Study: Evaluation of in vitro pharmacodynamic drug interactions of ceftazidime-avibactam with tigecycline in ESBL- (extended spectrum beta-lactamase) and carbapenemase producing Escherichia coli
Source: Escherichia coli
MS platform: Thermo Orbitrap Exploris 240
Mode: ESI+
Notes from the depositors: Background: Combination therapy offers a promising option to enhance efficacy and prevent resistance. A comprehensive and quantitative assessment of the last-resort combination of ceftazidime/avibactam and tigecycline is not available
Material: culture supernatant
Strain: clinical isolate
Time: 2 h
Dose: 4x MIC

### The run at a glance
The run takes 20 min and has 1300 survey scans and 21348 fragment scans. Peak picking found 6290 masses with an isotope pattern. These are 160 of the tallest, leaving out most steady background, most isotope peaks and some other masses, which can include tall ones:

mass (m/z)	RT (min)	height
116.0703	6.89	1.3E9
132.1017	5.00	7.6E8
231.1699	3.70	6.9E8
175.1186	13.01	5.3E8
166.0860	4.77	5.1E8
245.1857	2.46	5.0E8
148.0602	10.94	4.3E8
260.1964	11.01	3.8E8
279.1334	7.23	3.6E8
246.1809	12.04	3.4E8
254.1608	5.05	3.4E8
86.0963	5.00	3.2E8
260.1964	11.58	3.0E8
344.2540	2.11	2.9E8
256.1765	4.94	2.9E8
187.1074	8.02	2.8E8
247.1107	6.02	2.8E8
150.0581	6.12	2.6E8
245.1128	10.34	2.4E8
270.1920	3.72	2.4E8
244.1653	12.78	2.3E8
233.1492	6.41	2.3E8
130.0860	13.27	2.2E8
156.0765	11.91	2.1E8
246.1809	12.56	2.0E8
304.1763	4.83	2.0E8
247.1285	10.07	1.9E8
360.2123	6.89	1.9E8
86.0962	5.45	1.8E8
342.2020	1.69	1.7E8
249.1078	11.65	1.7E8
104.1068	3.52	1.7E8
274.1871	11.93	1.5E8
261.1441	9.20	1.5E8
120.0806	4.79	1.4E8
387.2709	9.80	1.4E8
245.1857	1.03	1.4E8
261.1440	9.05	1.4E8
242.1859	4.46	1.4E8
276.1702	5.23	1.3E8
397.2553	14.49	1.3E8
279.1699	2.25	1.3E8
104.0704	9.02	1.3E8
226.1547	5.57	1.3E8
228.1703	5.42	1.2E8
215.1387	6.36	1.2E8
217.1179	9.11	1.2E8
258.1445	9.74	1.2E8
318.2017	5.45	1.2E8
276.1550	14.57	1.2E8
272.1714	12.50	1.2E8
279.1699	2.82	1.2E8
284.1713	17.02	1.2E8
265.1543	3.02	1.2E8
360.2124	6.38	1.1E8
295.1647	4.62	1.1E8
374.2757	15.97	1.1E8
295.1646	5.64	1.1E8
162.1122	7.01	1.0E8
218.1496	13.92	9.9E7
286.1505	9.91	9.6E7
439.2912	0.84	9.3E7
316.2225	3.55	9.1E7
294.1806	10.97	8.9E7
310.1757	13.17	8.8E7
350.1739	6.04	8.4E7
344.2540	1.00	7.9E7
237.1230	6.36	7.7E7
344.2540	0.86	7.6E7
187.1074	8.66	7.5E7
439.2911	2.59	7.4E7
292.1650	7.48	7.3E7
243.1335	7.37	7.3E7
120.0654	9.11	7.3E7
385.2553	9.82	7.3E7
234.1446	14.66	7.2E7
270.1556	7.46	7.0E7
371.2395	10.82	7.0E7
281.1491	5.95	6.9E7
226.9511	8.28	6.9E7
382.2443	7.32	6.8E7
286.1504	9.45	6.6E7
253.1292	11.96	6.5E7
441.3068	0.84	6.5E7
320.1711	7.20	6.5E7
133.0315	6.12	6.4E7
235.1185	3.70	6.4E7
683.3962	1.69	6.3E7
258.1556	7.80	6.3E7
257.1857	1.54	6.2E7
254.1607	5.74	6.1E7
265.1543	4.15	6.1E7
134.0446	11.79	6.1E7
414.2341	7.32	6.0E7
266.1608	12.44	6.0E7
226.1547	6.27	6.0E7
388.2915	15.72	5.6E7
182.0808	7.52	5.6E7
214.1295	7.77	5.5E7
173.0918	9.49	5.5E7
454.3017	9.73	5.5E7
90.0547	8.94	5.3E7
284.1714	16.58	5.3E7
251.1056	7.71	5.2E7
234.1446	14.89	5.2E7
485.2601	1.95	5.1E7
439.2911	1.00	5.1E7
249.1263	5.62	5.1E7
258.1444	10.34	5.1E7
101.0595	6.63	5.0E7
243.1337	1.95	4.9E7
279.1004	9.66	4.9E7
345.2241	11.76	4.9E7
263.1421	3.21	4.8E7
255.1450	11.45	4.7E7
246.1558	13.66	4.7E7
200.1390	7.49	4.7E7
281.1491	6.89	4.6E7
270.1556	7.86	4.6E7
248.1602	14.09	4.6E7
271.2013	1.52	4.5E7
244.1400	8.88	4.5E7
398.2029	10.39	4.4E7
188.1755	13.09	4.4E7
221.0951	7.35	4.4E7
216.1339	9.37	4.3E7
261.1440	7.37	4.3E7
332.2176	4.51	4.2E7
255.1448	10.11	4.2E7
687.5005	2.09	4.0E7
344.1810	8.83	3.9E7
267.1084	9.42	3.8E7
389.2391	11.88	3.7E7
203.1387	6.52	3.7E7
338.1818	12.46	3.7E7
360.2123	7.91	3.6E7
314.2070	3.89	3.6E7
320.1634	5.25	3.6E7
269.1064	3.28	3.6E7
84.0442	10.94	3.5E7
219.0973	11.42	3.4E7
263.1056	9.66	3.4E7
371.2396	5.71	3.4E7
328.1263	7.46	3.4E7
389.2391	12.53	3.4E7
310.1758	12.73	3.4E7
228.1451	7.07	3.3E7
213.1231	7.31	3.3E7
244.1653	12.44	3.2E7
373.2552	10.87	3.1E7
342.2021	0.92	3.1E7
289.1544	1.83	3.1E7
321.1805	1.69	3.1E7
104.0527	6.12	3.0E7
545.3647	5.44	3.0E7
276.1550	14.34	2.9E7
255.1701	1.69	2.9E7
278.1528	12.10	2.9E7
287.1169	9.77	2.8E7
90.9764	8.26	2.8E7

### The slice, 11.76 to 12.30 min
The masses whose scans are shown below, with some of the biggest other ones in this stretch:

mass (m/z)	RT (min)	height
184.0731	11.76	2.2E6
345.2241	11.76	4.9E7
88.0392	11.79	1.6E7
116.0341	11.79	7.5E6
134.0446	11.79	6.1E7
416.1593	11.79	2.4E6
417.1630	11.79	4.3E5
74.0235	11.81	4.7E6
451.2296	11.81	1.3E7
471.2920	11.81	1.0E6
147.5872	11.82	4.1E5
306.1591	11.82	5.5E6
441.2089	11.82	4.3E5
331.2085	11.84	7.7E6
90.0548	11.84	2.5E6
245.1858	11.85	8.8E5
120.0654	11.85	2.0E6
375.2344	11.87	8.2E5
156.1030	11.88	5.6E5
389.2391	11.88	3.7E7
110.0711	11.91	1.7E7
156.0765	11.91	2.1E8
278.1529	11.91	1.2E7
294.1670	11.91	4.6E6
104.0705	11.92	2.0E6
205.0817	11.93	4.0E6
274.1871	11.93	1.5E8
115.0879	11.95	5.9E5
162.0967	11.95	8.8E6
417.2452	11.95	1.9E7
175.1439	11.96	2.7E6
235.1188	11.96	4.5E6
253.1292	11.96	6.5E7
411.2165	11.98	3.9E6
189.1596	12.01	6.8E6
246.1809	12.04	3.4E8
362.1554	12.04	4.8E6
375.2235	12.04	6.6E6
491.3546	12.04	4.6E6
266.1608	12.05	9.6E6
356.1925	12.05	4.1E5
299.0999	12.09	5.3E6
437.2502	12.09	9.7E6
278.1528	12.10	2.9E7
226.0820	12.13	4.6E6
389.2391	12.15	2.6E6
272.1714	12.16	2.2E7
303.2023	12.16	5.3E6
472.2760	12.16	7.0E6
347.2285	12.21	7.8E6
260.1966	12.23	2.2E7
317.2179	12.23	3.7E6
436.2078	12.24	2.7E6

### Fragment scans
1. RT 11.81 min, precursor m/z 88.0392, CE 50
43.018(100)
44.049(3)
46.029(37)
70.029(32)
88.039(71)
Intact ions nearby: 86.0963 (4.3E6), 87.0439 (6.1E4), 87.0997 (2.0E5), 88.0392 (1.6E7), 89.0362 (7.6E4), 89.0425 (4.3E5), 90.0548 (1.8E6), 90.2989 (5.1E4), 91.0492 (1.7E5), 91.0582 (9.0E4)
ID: The ion is C3H6NO2+. May be an in-source fragment. Estimated probability 0.99.
Peaks: 88.039 = C3H6NO2+ (precursor); 70.029 = C3H4NO+ (loss of H2O); 46.029 = CH4NO+ (loss of C2H2O); 43.018 = C2H3O+ (loss of CH3NO)

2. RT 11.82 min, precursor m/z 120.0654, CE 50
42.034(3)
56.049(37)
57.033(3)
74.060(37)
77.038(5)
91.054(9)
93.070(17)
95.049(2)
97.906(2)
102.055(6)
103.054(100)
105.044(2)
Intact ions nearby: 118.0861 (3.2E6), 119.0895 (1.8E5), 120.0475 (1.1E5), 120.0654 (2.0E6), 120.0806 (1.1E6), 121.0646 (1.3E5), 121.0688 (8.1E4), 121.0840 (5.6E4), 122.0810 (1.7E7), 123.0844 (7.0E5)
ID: The ion is C4H10NO3+.

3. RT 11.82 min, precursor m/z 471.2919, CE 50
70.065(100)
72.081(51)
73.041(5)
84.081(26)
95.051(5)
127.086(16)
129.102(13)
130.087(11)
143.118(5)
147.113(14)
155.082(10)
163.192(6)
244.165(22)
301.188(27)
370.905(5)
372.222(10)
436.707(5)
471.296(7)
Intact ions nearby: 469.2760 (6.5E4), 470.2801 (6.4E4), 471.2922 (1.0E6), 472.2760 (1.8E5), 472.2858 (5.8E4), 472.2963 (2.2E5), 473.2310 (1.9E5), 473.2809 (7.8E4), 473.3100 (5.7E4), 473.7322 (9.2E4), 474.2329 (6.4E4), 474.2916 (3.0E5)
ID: Likely formula C21H38N6O6 ([M+H]+, ion C21H39N6O6+). Estimated probability 0.99. Class: Polypeptides.
Peaks: 471.296 = C21H39N6O6+ (precursor); 301.188 = C13H25N4O4+ (loss of C8H14N2O2); 244.165 = C11H22N3O3+; 155.082 = C7H11N2O2+; 147.113 = C6H15N2O2+; 143.118 = C7H15N2O+; 130.087 = C6H12NO2+; 129.102 = C6H13N2O+; 127.086 = C6H11N2O+; 84.081 = C5H10N+; 72.081 = C4H10N+; 70.065 = C4H8N+
Structure candidates for C21H38N6O6 [M+H]+, most likely first: CC(NC(=O)C(N)C(C)C)C(=O)NCC(=O)N1CCCC1C(=O)NC(CCCCN)C(=O)O (in silico) 0.20; none of these 0.80

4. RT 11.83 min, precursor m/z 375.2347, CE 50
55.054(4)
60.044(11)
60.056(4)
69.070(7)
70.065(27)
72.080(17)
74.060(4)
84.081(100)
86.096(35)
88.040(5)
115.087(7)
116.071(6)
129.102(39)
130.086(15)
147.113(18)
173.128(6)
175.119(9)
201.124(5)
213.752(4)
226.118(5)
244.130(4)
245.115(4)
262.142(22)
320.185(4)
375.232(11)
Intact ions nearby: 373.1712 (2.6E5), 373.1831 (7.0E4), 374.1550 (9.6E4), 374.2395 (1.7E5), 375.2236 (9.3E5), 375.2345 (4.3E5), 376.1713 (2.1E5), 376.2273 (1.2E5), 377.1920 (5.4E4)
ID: Likely formula C15H30N6O5 ([M+H]+, ion C15H31N6O5+). Estimated probability 0.88. The spectrum may be mixed.
Peaks: 375.232 = C15H31N6O5+ (precursor); 262.142 = C13H18N4O2+•; 226.118 = C10H16N3O3+ (loss of C5H15N3O2); 175.119 = C6H15N4O2+; 173.128 = C8H17N2O2+; 147.113 = C6H15N2O2+; 130.086 = C6H12NO2+; 129.102 = C6H13N2O+; 116.071 = C5H10NO2+; 115.087 = C5H11N2O+; 88.040 = C3H6NO2+; 86.096 = C5H12N+; 84.081 = C5H10N+; 74.060 = C3H8NO+; 72.080 = C4H10N+; 70.065 = C4H8N+; 69.070 = C5H9+; 60.044 = C2H6NO+

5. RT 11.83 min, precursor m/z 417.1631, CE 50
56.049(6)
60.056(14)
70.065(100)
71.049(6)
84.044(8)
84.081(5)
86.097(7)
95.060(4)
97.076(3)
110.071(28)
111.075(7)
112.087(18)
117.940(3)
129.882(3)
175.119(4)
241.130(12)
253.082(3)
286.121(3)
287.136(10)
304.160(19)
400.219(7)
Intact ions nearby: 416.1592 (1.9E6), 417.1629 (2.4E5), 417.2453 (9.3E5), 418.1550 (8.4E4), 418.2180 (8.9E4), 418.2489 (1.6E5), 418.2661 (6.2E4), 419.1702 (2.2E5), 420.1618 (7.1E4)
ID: [M+H]+ of C16H25N5O6S; a weak lead is CSCCC(N)C(=O)NC(Cc1cnc[nH]1)C(=O)NC(CCC(=O)O)C(=O)O or something close to it. Estimated probability 0.54. Class: Polypeptides. What was isolated is the M+1 isotope of that ion. The spectrum may be mixed.

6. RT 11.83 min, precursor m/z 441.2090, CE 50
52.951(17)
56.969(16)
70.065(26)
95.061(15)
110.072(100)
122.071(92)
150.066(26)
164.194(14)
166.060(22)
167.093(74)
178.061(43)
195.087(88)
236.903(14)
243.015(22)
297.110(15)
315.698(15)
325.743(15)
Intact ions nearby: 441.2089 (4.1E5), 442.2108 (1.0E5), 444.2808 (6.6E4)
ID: Likely formula C18H28N6O7 ([M+H]+, ion C18H29N6O7+). Estimated probability 0.92. Class: Polypeptides.
Peaks: 297.110 = C16H15N3O3+•; 195.087 = C8H11N4O2+; 178.061 = C8H8N3O2+; 167.093 = C7H11N4O+; 166.060 = C7H8N3O2+; 150.066 = C7H8N3O+; 122.071 = C6H8N3+; 110.072 = C5H8N3+; 95.061 = C5H7N2+; 70.065 = C4H8N+

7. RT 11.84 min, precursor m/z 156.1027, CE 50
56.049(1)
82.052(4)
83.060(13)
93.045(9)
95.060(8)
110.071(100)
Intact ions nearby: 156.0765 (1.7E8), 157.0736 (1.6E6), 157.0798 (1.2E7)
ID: No confident formula. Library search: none. The spectrum may be mixed.

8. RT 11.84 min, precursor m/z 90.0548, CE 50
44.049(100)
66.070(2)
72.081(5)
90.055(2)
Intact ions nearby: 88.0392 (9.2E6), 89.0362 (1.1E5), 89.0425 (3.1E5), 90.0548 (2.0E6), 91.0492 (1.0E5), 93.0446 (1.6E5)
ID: Likely formula C3H7NO2 ([M+H]+, ion C3H8NO2+). Estimated probability 0.83.
Peaks: 90.055 = C3H8NO2+ (precursor); 44.049 = C2H6N+ (loss of CH2O2)
Structure candidates for C3H7NO2 [M+H]+, most likely first: Alanine, CC(N)C(=O)O 0.34; Sarcosine, CNCC(=O)O 0.04; beta-Alanine, NCCC(=O)O 0.03; none of these 0.59

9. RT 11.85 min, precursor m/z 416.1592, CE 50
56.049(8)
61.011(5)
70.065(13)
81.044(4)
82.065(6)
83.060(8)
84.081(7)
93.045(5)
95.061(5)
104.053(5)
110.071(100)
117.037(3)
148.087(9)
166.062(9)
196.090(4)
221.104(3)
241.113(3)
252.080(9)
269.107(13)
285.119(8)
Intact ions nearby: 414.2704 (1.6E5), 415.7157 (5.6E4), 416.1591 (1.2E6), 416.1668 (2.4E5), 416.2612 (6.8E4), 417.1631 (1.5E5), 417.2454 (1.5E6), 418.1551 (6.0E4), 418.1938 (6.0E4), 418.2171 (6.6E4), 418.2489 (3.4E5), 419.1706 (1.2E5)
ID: [M+H]+ of C16H25N5O6S; a weak lead is CSCCC(N)C(=O)NC(Cc1cnc[nH]1)C(=O)NC(CCC(=O)O)C(=O)O or something close to it. Estimated probability 0.63. Class: Polypeptides.
Peaks: 285.119 = C11H17N4O5+ (loss of C5H9NOS); 269.107 = C13H19NO3S+•; 252.080 = C11H14N3O2S+ (loss of C5H12N2O4); 148.087 = C8H10N3+; 110.071 = C5H8N3+; 104.053 = C4H10NS+; 95.061 = C5H7N2+; 93.045 = C5H5N2+; 84.081 = C5H10N+; 83.060 = C4H7N2+; 82.065 = C5H8N+; 70.065 = C4H8N+; 61.011 = C2H5S+; 56.049 = C3H6N+

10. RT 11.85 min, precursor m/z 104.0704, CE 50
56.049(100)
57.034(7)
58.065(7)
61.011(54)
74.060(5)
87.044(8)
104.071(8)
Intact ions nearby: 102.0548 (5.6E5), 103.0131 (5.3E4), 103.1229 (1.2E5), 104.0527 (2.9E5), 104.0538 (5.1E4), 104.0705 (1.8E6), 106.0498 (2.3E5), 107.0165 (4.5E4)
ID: Likely formula C4H9NO2 ([M+H]+, ion C4H10NO2+). Estimated probability 0.86.
Peaks: 104.071 = C4H10NO2+ (precursor); 87.044 = C4H7O2+ (loss of NH3); 74.060 = C3H8NO+ (loss of CH2O); 58.065 = C3H8N+ (loss of CH2O2); 57.034 = C3H5O+ (loss of CH5NO); 56.049 = C3H6N+ (loss of CH4O2)
Structure candidates for C4H9NO2 [M+H]+, most likely first: (3-aminooxetan-3-yl)methanol, NC1(CO)COC1 0.11; none of these 0.89

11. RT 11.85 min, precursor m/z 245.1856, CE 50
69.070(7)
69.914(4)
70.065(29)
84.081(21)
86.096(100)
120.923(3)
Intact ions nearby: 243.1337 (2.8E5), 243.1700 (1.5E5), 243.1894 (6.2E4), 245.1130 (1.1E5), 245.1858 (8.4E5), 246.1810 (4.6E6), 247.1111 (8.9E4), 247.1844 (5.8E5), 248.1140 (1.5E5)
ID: [M+H]+ of C12H24N2O3; a weak lead is H-Leu-Ile-OH, CCC(C)C(NC(=O)C(N)CC(C)C)C(=O)O or something close to it. Estimated probability 0.57.
Peaks: 86.096 = C5H12N+ (loss of C7H13NO3); 84.081 = C5H10N+ (loss of C7H15NO3); 70.065 = C4H8N+ (loss of C8H17NO3); 69.070 = C5H9+ (loss of C7H16N2O3)

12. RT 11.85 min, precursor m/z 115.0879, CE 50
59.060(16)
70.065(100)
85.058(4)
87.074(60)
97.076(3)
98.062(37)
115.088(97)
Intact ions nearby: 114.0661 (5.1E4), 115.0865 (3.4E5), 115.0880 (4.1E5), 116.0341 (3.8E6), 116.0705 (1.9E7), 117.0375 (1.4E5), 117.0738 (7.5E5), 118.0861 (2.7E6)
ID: Mass differences fit NH3 to 98.062. Fragments with one fitting formula: 70.065 C4H8N+. Often a marker: 70.065 (proline immonium); isomers are possible. No confident formula. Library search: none.

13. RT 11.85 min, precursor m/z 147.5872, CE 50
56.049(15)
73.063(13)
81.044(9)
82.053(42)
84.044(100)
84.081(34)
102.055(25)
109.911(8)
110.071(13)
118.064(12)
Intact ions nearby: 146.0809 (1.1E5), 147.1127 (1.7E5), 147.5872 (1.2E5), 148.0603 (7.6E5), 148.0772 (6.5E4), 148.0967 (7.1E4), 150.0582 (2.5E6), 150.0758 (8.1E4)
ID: No confident formula. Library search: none. The spectrum may be mixed.

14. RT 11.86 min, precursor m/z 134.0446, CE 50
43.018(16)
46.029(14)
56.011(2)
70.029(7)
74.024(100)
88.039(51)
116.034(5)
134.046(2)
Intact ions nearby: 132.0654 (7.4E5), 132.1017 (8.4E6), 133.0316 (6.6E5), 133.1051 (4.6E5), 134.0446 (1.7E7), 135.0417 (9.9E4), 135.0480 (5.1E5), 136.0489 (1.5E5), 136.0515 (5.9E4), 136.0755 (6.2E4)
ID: Level 2: Aspartic acid | C4H7NO4 | [M+H]+ | NC(CC(=O)O)C(=O)O. Compound class: Organic acids and derivatives / Carboxylic acids and derivatives.
Peaks: 134.046 = C4H8NO4+ (precursor); 116.034 = C4H6NO3+ (loss of H2O); 88.039 = C3H6NO2+ (loss of CH2O2); 74.024 = C2H4NO2+ (loss of C2H4O2); 70.029 = C3H4NO+ (loss of CH2O2 + H2O); 46.029 = CH4NO+ (loss of C3H4O3); 43.018 = C2H3O+ (loss of C2H5NO3)

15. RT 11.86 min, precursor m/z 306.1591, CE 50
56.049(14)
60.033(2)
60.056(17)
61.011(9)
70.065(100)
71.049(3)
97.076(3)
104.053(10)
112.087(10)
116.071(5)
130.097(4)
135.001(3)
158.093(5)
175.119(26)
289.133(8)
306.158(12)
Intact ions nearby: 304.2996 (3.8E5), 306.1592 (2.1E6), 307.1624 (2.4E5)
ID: [M+H]+ of C11H23N5O3S; a weak lead is methionylarginine, CSCCC(N)C(=O)NC(CCCNC(=N)N)C(=O)O or something close to it. Estimated probability 0.51. Class: Carboxylic acids and derivatives.
Peaks: 306.158 = C11H24N5O3S+ (precursor); 289.133 = C11H21N4O3S+ (loss of NH3); 175.119 = C6H15N4O2+ (loss of C5H9NOS); 158.093 = C6H12N3O2+ (loss of C5H12N2OS); 130.097 = C5H12N3O+ (loss of C6H12N2O2S); 116.071 = C5H10NO2+ (loss of C6H14N4OS); 112.087 = C5H10N3+ (loss of C6H14N2O3S); 104.053 = C4H10NS+; 70.065 = C4H8N+; 61.011 = C2H5S+; 56.049 = C3H6N+
Structure candidates for C11H23N5O3S [M+H]+, most likely first: methionylarginine, CSCCC(N)C(=O)NC(CCCNC(=N)N)C(=O)O 0.20; Arginylmethionine, CSCCC(NC(=O)C(N)CCCNC(=N)N)C(=O)O 0.10; none of these 0.70

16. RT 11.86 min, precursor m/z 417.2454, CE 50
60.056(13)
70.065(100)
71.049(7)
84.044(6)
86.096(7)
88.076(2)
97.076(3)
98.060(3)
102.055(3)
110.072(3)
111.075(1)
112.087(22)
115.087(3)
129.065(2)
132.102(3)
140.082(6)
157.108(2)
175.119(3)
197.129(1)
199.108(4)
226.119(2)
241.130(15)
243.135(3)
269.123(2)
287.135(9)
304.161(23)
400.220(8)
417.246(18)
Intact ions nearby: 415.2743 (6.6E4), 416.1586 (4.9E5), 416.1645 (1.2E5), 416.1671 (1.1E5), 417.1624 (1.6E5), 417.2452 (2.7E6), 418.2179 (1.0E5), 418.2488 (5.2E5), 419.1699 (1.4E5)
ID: [M+H]+ of C17H32N6O6; a weak lead is Arg-Glu-Ile, CCC(C)C(NC(=O)C(CCC(=O)O)NC(=O)C(N)CCCN=C(N)N)C(=O)O or something close to it. Estimated probability 0.52. Class: Polypeptides.
Peaks: 417.246 = C17H33N6O6+ (precursor); 304.161 = C11H22N5O5+ (loss of C6H11NO); 287.135 = C11H19N4O5+ (loss of C6H14N2O); 241.130 = C10H17N4O3+ (loss of C7H16N2O3); 140.082 = C6H10N3O+; 112.087 = C5H10N3+; 86.096 = C5H12N+; 84.044 = C4H6NO+; 71.049 = C4H7O+; 70.065 = C4H8N+
Structure candidates for C17H32N6O6 [M+H]+, most likely first: Arg-Glu-Ile, CCC(C)C(NC(=O)C(CCC(=O)O)NC(=O)C(N)CCCN=C(N)N)C(=O)O 0.18; Arg-Glu-Leu, CC(C)CC(NC(=O)C(CCC(=O)O)NC(=O)C(N)CCCN=C(N)N)C(=O)O 0.11; none of these 0.71

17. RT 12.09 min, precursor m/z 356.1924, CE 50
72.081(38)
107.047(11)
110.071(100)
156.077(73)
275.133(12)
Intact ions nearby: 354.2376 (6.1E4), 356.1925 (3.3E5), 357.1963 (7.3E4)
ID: Likely formula C15H25N5O5 ([M+H]+, ion C15H26N5O5+). Estimated probability 0.99. Class: Polypeptides.
Peaks: 156.077 = C6H10N3O2+; 110.071 = C5H8N3+; 107.047 = C5H5N3+•; 72.081 = C4H10N+
Structure candidates for C15H25N5O5 [M+H]+, most likely first: CC(C)C(N)C(=O)NC(C(=O)NC(Cc1cnc[nH]1)C(=O)O)C(C)O 0.08; CC(C)C(NC(=O)C(N)C(C)O)C(=O)NC(Cc1cnc[nH]1)C(=O)O 0.04; none of these 0.88

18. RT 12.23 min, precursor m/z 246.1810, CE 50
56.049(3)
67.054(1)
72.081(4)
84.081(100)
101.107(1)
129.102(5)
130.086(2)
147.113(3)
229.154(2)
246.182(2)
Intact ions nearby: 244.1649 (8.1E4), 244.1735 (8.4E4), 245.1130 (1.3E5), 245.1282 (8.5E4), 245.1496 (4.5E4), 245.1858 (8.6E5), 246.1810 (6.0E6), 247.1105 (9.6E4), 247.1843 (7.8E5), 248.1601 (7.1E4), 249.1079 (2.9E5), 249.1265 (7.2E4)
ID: Likely formula C11H23N3O3 ([M+H]+, ion C11H24N3O3+). Estimated probability 1.00. Class: Carboxylic acids and derivatives.
Peaks: 246.182 = C11H24N3O3+ (precursor); 129.102 = C6H13N2O+ (loss of C5H11NO2); 84.081 = C5H10N+ (loss of C6H14N2O3)

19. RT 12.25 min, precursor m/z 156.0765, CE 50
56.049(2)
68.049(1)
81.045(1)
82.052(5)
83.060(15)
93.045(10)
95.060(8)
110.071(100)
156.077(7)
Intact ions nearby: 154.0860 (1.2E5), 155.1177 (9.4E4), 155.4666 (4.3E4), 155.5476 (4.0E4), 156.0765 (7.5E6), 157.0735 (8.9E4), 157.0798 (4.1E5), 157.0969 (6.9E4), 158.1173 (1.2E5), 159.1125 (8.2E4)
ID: histidine, C6H9N3O2, [M+H]+, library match (level 2). SMILES NC(Cc1cnc[nH]1)C(=O)O.
Peaks: 156.077 = C6H10N3O2+ (precursor); 110.071 = C5H8N3+ histidine immonium; 95.060 = C5H7N2+ (loss of CH3NO2); 93.045 = C5H5N2+ (loss of CH5NO2); 83.060 = C4H7N2+ (loss of C2H3NO2); 81.045 = C4H5N2+ (loss of C2H5NO2); 68.049 = C4H6N+ (loss of C2H4N2O2); 56.049 = C3H6N+ (loss of C3H4N2O2)

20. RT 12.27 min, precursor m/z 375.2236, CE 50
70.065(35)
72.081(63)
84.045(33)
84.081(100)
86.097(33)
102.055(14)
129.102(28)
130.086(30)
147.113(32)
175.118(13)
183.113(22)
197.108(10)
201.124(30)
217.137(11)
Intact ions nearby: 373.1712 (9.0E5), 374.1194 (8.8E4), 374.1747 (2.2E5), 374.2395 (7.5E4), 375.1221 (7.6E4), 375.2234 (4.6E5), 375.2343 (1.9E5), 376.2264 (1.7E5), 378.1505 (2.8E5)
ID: Likely formula C16H30N4O6 ([M+H]+, ion C16H31N4O6+). Estimated probability 0.99. Class: Polypeptides.
Peaks: 201.124 = C9H17N2O3+ (loss of C7H14N2O3); 197.108 = C13H13N2+; 183.113 = C9H15N2O2+ (loss of C7H16N2O4); 175.118 = C6H15N4O2+; 147.113 = C6H15N2O2+; 130.086 = C6H12NO2+; 129.102 = C6H13N2O+; 102.055 = C4H8NO2+; 86.097 = C5H12N+; 84.081 = C5H10N+; 84.045 = C4H6NO+; 72.081 = C4H10N+; 70.065 = C4H8N+
Structure candidates for C16H30N4O6 [M+H]+, most likely first: glutamylvalyllysine, CC(C)C(NC(=O)C(N)CCC(=O)O)C(=O)NC(CCCCN)C(=O)O 0.53; none of these 0.47

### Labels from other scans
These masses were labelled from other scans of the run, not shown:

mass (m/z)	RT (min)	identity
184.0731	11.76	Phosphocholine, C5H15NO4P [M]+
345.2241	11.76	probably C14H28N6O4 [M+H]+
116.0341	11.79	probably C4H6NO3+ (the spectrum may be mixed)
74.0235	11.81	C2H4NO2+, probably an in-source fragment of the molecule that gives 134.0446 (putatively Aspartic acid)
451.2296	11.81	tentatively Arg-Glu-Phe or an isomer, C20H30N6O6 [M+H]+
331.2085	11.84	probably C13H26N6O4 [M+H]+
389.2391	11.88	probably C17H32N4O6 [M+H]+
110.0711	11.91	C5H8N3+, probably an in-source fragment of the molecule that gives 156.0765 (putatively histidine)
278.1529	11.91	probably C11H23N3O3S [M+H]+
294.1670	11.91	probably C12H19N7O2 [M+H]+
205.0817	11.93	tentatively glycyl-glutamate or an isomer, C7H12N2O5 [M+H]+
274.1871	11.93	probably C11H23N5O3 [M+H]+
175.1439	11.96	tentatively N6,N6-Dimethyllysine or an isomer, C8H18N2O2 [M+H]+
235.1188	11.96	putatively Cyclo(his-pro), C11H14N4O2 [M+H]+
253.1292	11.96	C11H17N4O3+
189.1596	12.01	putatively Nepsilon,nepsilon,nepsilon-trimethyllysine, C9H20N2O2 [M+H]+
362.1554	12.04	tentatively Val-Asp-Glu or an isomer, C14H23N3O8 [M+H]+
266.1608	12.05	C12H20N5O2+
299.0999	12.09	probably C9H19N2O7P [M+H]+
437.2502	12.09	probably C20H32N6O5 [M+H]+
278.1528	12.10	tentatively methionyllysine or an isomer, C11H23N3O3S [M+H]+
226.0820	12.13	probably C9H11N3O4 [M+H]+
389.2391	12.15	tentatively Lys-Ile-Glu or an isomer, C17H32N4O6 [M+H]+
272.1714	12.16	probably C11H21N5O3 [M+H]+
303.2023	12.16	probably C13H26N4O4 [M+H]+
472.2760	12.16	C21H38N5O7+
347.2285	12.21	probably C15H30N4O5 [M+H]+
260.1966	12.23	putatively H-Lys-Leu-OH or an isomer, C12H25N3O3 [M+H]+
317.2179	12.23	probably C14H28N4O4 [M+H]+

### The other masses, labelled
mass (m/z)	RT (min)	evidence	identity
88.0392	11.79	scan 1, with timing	C3H6NO2+, probably an in-source fragment of the molecule that gives 134.0446 (putatively Aspartic acid)
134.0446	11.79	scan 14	putatively Aspartic acid, C4H7NO4 [M+H]+
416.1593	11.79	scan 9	tentatively CSCCC(N)C(=O)NC(Cc1cnc[nH]1)C(=O)NC(CCC(=O)O)C(=O)O or an isomer, C16H25N5O6S [M+H]+
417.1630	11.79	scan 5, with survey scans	probably an isotope peak of 416.1593
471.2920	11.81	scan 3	probably C21H38N6O6 [M+H]+
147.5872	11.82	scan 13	unassigned
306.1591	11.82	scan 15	tentatively methionylarginine or an isomer, C11H23N5O3S [M+H]+
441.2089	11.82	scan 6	probably C18H28N6O7 [M+H]+
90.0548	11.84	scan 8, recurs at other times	probably C3H7NO2 [M+H]+ (perhaps background, or a peak's tail)
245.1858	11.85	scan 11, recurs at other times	tentatively H-Leu-Ile-OH or an isomer, C12H24N2O3 [M+H]+ (perhaps background, or a peak's tail)
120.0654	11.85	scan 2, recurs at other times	probably C4H10NO3+ (perhaps background, or a peak's tail)
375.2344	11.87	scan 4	probably C15H30N6O5 [M+H]+ (the spectrum may be mixed)
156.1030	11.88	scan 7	unassigned
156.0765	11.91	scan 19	putatively histidine, C6H9N3O2 [M+H]+
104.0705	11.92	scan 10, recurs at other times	probably C4H9NO2 [M+H]+ (perhaps background, or a peak's tail)
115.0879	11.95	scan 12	unassigned
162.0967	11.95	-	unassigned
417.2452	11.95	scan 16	tentatively Arg-Glu-Ile or an isomer, C17H32N6O6 [M+H]+
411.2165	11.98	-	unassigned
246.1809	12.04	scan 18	probably C11H23N3O3 [M+H]+
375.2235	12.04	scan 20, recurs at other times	probably C16H30N4O6 [M+H]+ (perhaps background, or a peak's tail)
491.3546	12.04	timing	probably [2M+H]+ of the molecule that gives 246.1809 (C11H23N3O3)
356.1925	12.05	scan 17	probably C15H25N5O5 [M+H]+
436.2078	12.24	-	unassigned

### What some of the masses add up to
- At 11.79 min, 3 masses probably come from one molecule, putatively Aspartic acid (C4H7NO4): 134.0446 [M+H]+, 74.0235 fragment and 88.0392 fragment.
- At 11.91 min, 2 masses probably come from one molecule, putatively histidine (C6H9N3O2): 156.0765 [M+H]+ and 110.0711 fragment.
- At 12.04 min, 2 masses probably come from one molecule, C11H23N3O3: 246.1809 [M+H]+ and 491.3546 [2M+H]+.